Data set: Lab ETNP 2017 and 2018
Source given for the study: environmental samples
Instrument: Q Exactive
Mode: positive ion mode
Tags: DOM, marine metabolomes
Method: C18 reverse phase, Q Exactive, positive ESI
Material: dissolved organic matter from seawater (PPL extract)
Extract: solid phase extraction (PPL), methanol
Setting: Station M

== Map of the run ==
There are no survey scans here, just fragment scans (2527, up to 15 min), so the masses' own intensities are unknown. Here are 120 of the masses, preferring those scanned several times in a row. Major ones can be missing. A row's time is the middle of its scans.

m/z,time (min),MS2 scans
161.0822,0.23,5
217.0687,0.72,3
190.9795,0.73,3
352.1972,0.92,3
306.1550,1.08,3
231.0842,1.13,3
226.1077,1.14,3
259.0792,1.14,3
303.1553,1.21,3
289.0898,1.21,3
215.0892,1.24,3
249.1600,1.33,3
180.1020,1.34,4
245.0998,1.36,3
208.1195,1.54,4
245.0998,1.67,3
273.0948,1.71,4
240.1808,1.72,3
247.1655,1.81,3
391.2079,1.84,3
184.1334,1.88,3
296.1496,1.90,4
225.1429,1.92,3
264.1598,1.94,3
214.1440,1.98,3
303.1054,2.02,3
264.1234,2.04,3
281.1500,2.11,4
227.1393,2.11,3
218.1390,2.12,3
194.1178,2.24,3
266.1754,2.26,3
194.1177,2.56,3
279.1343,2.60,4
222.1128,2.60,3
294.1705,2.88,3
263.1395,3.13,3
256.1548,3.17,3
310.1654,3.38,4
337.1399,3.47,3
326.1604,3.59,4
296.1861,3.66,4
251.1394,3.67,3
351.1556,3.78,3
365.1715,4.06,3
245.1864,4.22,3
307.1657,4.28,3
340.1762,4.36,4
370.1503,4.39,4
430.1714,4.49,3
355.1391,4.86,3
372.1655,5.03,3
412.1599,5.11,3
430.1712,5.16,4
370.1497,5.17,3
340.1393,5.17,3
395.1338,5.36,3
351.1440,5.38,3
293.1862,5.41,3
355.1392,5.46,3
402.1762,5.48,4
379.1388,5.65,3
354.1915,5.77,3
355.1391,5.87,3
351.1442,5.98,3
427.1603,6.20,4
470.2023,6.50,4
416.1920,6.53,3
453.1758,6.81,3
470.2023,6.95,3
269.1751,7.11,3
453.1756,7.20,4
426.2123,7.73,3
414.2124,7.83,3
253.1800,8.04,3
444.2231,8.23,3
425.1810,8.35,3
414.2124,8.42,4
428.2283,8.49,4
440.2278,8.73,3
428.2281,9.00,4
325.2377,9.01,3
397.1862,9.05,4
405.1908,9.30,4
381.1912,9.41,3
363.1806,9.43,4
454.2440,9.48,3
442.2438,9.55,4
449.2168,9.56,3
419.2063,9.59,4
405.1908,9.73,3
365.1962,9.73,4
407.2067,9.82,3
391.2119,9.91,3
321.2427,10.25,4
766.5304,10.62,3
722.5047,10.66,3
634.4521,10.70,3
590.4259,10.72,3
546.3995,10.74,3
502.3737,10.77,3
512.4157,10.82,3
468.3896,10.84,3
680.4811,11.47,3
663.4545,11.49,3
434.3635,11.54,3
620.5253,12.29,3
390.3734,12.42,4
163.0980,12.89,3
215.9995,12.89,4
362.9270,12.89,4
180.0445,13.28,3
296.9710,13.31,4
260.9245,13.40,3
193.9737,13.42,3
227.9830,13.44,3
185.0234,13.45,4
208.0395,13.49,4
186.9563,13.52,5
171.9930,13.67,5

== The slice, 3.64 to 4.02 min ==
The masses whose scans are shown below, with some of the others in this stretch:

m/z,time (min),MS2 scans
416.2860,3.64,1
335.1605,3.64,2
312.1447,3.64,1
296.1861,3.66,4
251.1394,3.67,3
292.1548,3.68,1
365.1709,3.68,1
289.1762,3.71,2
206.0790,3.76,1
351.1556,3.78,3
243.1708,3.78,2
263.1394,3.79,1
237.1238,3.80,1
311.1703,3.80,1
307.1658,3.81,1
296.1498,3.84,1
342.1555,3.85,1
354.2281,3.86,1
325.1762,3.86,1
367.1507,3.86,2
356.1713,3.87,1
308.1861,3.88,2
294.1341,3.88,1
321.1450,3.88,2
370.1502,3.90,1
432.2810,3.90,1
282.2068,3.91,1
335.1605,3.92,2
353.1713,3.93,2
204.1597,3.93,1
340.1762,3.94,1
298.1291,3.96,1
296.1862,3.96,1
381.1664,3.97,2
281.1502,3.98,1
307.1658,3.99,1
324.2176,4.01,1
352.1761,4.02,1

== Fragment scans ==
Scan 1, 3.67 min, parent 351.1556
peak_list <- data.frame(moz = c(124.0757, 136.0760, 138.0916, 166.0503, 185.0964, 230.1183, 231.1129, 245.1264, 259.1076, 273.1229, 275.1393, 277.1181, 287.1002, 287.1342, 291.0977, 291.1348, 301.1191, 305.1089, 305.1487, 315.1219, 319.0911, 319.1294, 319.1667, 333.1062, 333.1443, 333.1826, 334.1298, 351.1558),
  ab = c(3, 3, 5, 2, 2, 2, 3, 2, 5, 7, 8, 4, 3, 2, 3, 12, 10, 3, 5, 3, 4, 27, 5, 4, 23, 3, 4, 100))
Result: Best ion formula, uncertain: C17H23N2O6+. This scan alone may not settle the call.
Peaks:
124.0757: C7H10NO+
136.0760: C8H10NO+
138.0916: C8H12NO+
166.0503: C8H8NO3+
185.0964: C13H13O+
230.1183: C14H16NO2+
231.1129: C13H15N2O2+
259.1076: C14H15N2O3+
273.1229: C15H17N2O3+
275.1393: C15H19N2O3+
277.1181: C14H17N2O4+
291.0977: C14H15N2O5+
291.1348: C15H19N2O4+
301.1191: C16H17N2O4+
319.1294: C16H19N2O5+
333.1443: C17H21N2O5+
334.1298: C17H20NO6+
351.1558: C17H23N2O6+ precursor

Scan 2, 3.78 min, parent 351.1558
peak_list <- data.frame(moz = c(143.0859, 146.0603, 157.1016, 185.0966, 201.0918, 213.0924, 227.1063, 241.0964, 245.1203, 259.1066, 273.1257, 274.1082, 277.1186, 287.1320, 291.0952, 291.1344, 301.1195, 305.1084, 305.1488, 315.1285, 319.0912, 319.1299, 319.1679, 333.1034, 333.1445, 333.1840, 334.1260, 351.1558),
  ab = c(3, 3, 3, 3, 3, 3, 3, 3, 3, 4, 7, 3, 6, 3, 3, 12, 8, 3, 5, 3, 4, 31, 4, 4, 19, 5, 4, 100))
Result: Ion C17H23N2O6+, likely [M+H]+ of C17H22N2O6; structure open. This scan alone may not settle the call.
Possible structures for C17H22N2O6 [M+H]+ (probability):
COCCNC(=O)c1c(-c2ccc(OC)c(OC)c2)noc1C(C)O: 0.11
COC(=O)C1=C(Nc2cc(OC)c(OC)cc2C)C(=O)N(CCO)C1: 0.06
NC1C2C(CC(=O)O)OCC=C3CN4CCC1(C(=O)C(=O)O)C4CC32: 0.06
other: 0.77
Peaks:
143.0859: C11H11+
146.0603: C9H8NO+
157.1016: C12H13+
185.0966: C13H13O+
201.0918: C13H13O2+
227.1063: C15H15O2+
274.1082: C15H16NO4+
277.1186: C14H17N2O4+
291.1344: C15H19N2O4+
301.1195: C16H17N2O4+
319.1299: C16H19N2O5+
333.1445: C17H21N2O5+
351.1558: C17H23N2O6+ precursor

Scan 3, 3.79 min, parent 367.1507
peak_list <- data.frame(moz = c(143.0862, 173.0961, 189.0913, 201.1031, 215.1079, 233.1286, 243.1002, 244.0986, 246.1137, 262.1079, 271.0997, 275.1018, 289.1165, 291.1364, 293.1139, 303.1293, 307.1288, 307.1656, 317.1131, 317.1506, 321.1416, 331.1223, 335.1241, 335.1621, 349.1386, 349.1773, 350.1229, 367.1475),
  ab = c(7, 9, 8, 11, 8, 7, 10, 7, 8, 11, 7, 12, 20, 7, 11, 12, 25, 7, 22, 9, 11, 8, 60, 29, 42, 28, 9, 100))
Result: Ion C17H23N2O7+, likely [M+H]+ of C17H22N2O7; structure open. This scan alone may not settle the call.
Peaks:
143.0862: C11H11+
173.0961: C12H13O+
189.0913: C12H13O2+
201.1031: C12H13N2O+
233.1286: C13H17N2O2+
246.1137: C14H16NO3+
262.1079: C14H16NO4+
289.1165: C12H19NO7+•
293.1139: C14H17N2O5+
307.1288: C15H19N2O5+
317.1131: C16H17N2O5+
335.1241: C16H19N2O6+
350.1229: C17H20NO7+
367.1475: C17H23N2O7+ precursor

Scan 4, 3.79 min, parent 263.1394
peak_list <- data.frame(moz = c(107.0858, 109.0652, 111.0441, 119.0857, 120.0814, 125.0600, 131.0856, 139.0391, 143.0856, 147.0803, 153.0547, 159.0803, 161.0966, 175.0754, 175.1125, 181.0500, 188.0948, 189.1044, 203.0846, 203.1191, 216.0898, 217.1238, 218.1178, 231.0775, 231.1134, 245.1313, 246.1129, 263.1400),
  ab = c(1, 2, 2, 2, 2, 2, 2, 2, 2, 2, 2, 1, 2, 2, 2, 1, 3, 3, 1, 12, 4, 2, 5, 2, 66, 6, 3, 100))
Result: Composition C14H19N2O3+; not identified further. Possibly formed in the source.
Peaks:
203.1191: C12H15N2O+
218.1178: C13H16NO2+
231.1134: C13H15N2O2+
246.1129: C14H16NO3+
263.1400: C14H19N2O3+ precursor

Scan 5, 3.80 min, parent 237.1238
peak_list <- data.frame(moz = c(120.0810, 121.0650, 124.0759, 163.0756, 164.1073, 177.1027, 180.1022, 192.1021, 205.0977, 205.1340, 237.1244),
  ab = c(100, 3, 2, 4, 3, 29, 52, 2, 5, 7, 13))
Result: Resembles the [M+H]+ spectrum of Glycyl-L-phenylalanine (NCC(=O)NC(Cc1ccccc1)C(=O)O, m/z 223.1077); the precursor differs by +CH2. Likely C12H16N2O3, observed as [M+H]+. Probably one more CH2 (methylated form or homolog); the site is not known. The link is tentative.
Peaks:
120.0810: C8H10N+
121.0650: C8H9O+
163.0756: C10H11O2+
177.1027: C10H13N2O+
180.1022: C10H14NO2+
192.1021: C11H14NO2+
205.0977: C11H13N2O2+
237.1244: C12H17N2O3+ precursor

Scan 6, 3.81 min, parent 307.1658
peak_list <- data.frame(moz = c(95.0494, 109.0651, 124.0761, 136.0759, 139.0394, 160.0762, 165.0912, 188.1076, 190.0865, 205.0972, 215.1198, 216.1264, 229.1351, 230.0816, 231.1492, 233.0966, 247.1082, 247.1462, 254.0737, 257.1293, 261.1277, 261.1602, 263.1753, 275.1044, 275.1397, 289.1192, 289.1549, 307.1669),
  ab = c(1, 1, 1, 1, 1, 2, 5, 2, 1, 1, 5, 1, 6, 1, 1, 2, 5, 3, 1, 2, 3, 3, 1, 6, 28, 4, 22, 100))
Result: Composition C16H23N2O4+; not identified further.
Peaks:
95.0494: C6H7O+
109.0651: C7H9O+
136.0759: C8H10NO+
139.0394: C7H7O3+
160.0762: C10H10NO+
165.0912: C10H13O2+
188.1076: C12H14NO+
205.0972: C11H13N2O2+
231.1492: C14H19N2O+
247.1082: C13H15N2O3+
257.1293: C15H17N2O2+
261.1602: C15H21N2O2+
263.1753: C15H23N2O2+
275.1397: C15H19N2O3+
289.1549: C16H21N2O3+
307.1669: C16H23N2O4+ precursor

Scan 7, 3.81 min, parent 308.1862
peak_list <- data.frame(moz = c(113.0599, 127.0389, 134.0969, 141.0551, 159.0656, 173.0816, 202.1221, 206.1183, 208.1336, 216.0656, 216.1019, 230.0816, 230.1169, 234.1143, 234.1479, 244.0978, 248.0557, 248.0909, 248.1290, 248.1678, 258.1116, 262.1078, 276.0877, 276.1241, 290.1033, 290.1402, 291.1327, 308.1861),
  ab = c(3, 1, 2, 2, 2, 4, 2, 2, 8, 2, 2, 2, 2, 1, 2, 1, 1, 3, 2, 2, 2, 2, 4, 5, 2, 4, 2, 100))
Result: Ion C17H26NO4+, likely [M+H]+ of C17H25NO4; structure open.
Peaks:
113.0599: C6H9O2+
127.0389: C6H7O3+
134.0969: C9H12N+
141.0551: C7H9O3+
159.0656: C7H11O4+
173.0816: C8H13O4+
202.1221: C13H16NO+
206.1183: C12H16NO2+
208.1336: C12H18NO2+
230.1169: C14H16NO2+
248.1290: C14H18NO3+
308.1861: C17H26NO4+ precursor

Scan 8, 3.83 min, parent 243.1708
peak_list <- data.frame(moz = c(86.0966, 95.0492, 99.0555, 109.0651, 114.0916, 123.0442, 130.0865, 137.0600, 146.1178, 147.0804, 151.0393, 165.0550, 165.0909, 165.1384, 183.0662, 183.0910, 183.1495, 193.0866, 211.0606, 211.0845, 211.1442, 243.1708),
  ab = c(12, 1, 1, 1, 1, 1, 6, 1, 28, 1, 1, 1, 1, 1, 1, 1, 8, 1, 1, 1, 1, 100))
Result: Ion C12H23N2O3+, likely [M+H]+ of C12H22N2O3; structure open. Class: Carboxylic acids and derivatives.
Peaks:
86.0966: C5H12N+
130.0865: C6H12NO2+
146.1178: C7H16NO2+
183.1495: C10H19N2O+
211.1442: C11H19N2O2+
243.1708: C12H23N2O3+ precursor

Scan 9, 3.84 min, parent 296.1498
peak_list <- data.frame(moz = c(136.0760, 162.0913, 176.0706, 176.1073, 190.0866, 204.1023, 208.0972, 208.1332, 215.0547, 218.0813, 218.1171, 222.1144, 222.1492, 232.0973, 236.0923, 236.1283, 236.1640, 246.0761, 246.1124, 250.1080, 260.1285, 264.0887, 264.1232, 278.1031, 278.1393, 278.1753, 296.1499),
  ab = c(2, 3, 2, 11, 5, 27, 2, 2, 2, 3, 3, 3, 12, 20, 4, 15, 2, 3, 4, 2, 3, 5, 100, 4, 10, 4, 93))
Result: Composition C15H22NO5+; not identified further.
Peaks:
176.1073: C11H14NO+
190.0866: C11H12NO2+
204.1023: C12H14NO2+
222.1492: C13H20NO2+
232.0973: C13H14NO3+
236.1283: C13H18NO3+
264.1232: C14H18NO4+
278.1393: C15H20NO4+
296.1499: C15H22NO5+ precursor

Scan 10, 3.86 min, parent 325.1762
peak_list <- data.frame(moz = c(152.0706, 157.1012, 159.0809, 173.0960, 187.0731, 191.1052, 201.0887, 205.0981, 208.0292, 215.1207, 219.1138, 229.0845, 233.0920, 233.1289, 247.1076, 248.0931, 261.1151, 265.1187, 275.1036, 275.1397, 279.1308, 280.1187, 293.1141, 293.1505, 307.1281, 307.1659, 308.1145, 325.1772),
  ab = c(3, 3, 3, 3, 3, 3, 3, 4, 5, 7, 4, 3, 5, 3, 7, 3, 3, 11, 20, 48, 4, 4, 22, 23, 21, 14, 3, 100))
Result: Best ion formula, uncertain: C16H25N2O5+.
Peaks:
152.0706: C8H10NO2+
157.1012: C12H13+
159.0809: C11H11O+
173.0960: C12H13O+
205.0981: C11H13N2O2+
219.1138: C12H15N2O2+
233.1289: C13H17N2O2+
247.1076: C13H15N2O3+
265.1187: C13H17N2O4+
275.1397: C15H19N2O3+
280.1187: C14H18NO5+
293.1505: C15H21N2O4+
307.1659: C16H23N2O4+
325.1772: C16H25N2O5+ precursor

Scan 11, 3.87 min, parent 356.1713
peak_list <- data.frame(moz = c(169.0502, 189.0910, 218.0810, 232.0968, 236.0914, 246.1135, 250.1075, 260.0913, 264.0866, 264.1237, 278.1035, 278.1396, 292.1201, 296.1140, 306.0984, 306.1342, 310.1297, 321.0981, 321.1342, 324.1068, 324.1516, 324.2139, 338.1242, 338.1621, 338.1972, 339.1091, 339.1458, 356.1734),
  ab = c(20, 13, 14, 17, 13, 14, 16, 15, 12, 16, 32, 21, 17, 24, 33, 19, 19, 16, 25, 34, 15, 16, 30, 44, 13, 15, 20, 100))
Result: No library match. No formula scored well. Losses from the precursor: NH3 to 339.1458, H2O + NH3 to 321.1342, C2H6O to 310.1297. Fragments with one fitting formula: 169.0502 C8H9O4+.

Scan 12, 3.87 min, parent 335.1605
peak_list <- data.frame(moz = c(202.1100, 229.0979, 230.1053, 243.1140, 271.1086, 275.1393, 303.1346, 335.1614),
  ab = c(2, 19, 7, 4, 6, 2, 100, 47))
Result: Composition C17H23N2O5+; not identified further.
Peaks:
229.0979: C13H13N2O2+
271.1086: C15H15N2O3+
303.1346: C16H19N2O4+
335.1614: C17H23N2O5+ precursor

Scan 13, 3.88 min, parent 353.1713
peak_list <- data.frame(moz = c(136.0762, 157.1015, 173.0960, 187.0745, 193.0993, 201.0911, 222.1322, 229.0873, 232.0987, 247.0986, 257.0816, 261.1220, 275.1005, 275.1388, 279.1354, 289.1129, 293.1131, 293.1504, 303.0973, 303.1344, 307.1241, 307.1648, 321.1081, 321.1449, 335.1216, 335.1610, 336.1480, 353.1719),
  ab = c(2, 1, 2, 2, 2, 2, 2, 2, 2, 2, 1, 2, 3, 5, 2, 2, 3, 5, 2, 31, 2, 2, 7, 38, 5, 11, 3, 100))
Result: Best ion formula, uncertain: C17H25N2O6+. Another ion of the same compound would help confirm this.
Peaks:
136.0762: C8H10NO+
173.0960: C12H13O+
201.0911: C13H13O2+
275.1388: C15H19N2O3+
293.1131: C14H17N2O5+
293.1504: C15H21N2O4+
303.1344: C16H19N2O4+
307.1648: C16H23N2O4+
321.1449: C16H21N2O5+
335.1610: C17H23N2O5+
353.1719: C17H25N2O6+ precursor

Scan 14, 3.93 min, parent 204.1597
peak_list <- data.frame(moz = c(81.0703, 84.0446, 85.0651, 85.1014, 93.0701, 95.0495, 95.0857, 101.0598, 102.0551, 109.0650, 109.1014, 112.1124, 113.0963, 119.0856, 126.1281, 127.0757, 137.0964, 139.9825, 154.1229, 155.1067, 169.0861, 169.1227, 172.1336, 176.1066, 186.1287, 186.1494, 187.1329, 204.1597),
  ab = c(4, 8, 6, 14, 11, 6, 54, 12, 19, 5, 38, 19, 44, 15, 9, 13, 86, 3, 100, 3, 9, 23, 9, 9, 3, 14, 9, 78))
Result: Composition C10H22NO3+; not identified further.
Peaks:
81.0703: C6H9+
85.0651: C5H9O+
85.1014: C6H13+
93.0701: C7H9+
95.0495: C6H7O+
95.0857: C7H11+
101.0598: C5H9O2+
109.0650: C7H9O+
109.1014: C8H13+
113.0963: C7H13O+
119.0856: C9H11+
127.0757: C7H11O2+
137.0964: C9H13O+
154.1229: C9H16NO+
169.1227: C10H17O2+
172.1336: C9H18NO2+
186.1494: C10H20NO2+
187.1329: C10H19O3+
204.1597: C10H22NO3+ precursor

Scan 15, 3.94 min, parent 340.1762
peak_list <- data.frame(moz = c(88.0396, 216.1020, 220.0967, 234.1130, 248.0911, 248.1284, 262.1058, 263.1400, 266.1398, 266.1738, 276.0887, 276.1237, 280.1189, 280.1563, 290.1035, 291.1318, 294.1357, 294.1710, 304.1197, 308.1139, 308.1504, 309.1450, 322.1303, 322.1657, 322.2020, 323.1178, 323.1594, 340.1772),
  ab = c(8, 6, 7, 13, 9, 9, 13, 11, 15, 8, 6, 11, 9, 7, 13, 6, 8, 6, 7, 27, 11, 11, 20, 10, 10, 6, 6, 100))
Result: Best ion formula, uncertain: C17H26NO6+. This scan alone may not settle the call.

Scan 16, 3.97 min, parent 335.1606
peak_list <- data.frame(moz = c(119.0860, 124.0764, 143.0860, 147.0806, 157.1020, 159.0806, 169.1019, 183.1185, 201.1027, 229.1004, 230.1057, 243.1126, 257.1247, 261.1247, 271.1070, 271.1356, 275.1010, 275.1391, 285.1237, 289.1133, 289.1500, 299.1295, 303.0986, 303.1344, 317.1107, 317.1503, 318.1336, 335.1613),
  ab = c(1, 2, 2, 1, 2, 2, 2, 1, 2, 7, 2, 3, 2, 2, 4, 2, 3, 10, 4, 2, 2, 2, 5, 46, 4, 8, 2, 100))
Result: Composition C17H23N2O5+; not identified further.
Peaks:
143.0860: C11H11+
201.1027: C12H13N2O+
243.1126: C14H15N2O2+
261.1247: C14H17N2O3+
275.1391: C15H19N2O3+
285.1237: C16H17N2O3+
303.1344: C16H19N2O4+
317.1503: C17H21N2O4+
318.1336: C17H20NO5+
335.1613: C17H23N2O5+ precursor

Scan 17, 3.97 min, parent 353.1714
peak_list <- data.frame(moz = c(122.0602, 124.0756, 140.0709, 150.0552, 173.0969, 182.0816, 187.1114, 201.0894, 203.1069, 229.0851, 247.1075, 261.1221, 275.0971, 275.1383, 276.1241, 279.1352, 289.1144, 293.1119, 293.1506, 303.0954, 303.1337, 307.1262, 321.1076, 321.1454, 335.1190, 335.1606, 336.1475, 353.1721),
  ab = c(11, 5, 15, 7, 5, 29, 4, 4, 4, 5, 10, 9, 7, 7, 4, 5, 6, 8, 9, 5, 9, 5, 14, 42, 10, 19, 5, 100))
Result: Best ion formula, uncertain: C17H25N2O6+. Another ion of the same compound would help confirm this.
Peaks:
122.0602: C7H8NO+
124.0756: C7H10NO+
140.0709: C7H10NO2+
150.0552: C8H8NO2+
173.0969: C12H13O+
182.0816: C9H12NO3+
187.1114: C13H15O+
203.1069: C13H15O2+
247.1075: C13H15N2O3+
276.1241: C15H18NO4+
279.1352: C14H19N2O4+
293.1506: C15H21N2O4+
303.1337: C16H19N2O4+
321.1454: C16H21N2O5+
335.1606: C17H23N2O5+
353.1721: C17H25N2O6+ precursor

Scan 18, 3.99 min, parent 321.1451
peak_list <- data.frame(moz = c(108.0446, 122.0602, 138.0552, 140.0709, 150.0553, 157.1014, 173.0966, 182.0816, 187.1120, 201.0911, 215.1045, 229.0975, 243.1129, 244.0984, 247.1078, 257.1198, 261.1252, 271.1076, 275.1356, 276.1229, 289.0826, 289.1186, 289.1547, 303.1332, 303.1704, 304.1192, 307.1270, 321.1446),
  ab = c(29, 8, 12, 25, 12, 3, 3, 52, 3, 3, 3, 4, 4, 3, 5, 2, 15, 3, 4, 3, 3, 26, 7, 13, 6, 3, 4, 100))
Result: Composition C16H21N2O5+; not identified further.
Peaks:
108.0446: C6H6NO+
122.0602: C7H8NO+
138.0552: C7H8NO2+
140.0709: C7H10NO2+
150.0553: C8H8NO2+
157.1014: C12H13+
173.0966: C12H13O+
182.0816: C9H12NO3+
187.1120: C13H15O+
201.0911: C13H13O2+
229.0975: C13H13N2O2+
243.1129: C14H15N2O2+
247.1078: C13H15N2O3+
271.1076: C15H15N2O3+
276.1229: C15H18NO4+
289.1186: C15H17N2O4+
304.1192: C16H18NO5+
321.1446: C16H21N2O5+ precursor

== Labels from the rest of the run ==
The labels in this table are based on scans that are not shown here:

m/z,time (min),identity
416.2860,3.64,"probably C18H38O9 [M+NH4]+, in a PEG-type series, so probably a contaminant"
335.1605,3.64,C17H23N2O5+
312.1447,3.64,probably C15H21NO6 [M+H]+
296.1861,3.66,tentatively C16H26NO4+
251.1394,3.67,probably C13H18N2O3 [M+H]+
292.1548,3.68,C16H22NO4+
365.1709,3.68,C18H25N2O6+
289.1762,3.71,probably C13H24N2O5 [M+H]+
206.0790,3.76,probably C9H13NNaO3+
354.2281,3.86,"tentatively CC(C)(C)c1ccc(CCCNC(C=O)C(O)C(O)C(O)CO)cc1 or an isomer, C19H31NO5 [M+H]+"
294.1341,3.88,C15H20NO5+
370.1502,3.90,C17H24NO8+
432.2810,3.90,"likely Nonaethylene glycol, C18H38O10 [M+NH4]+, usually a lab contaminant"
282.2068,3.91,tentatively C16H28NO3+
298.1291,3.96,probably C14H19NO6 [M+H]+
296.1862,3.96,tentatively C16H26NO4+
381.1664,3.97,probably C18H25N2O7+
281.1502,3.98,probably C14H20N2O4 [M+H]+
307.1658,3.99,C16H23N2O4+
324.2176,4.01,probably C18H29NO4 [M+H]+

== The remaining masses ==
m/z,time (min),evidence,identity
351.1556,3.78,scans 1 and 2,probably C17H22N2O6 [M+H]+
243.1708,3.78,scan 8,probably C12H22N2O3 [M+H]+
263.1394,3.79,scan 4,C14H19N2O3+
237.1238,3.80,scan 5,probably C12H16N2O3 [M+H]+
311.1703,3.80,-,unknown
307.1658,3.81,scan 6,C16H23N2O4+
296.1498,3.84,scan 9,C15H22NO5+
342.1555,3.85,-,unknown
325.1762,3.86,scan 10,tentatively C16H25N2O5+
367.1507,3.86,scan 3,probably C17H22N2O7 [M+H]+
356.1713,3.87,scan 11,unknown
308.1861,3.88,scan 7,probably C17H25NO4 [M+H]+
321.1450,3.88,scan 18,C16H21N2O5+
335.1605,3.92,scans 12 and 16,C17H23N2O5+
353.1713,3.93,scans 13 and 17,tentatively C17H25N2O6+
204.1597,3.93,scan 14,C10H22NO3+
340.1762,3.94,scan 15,tentatively C17H26NO6+
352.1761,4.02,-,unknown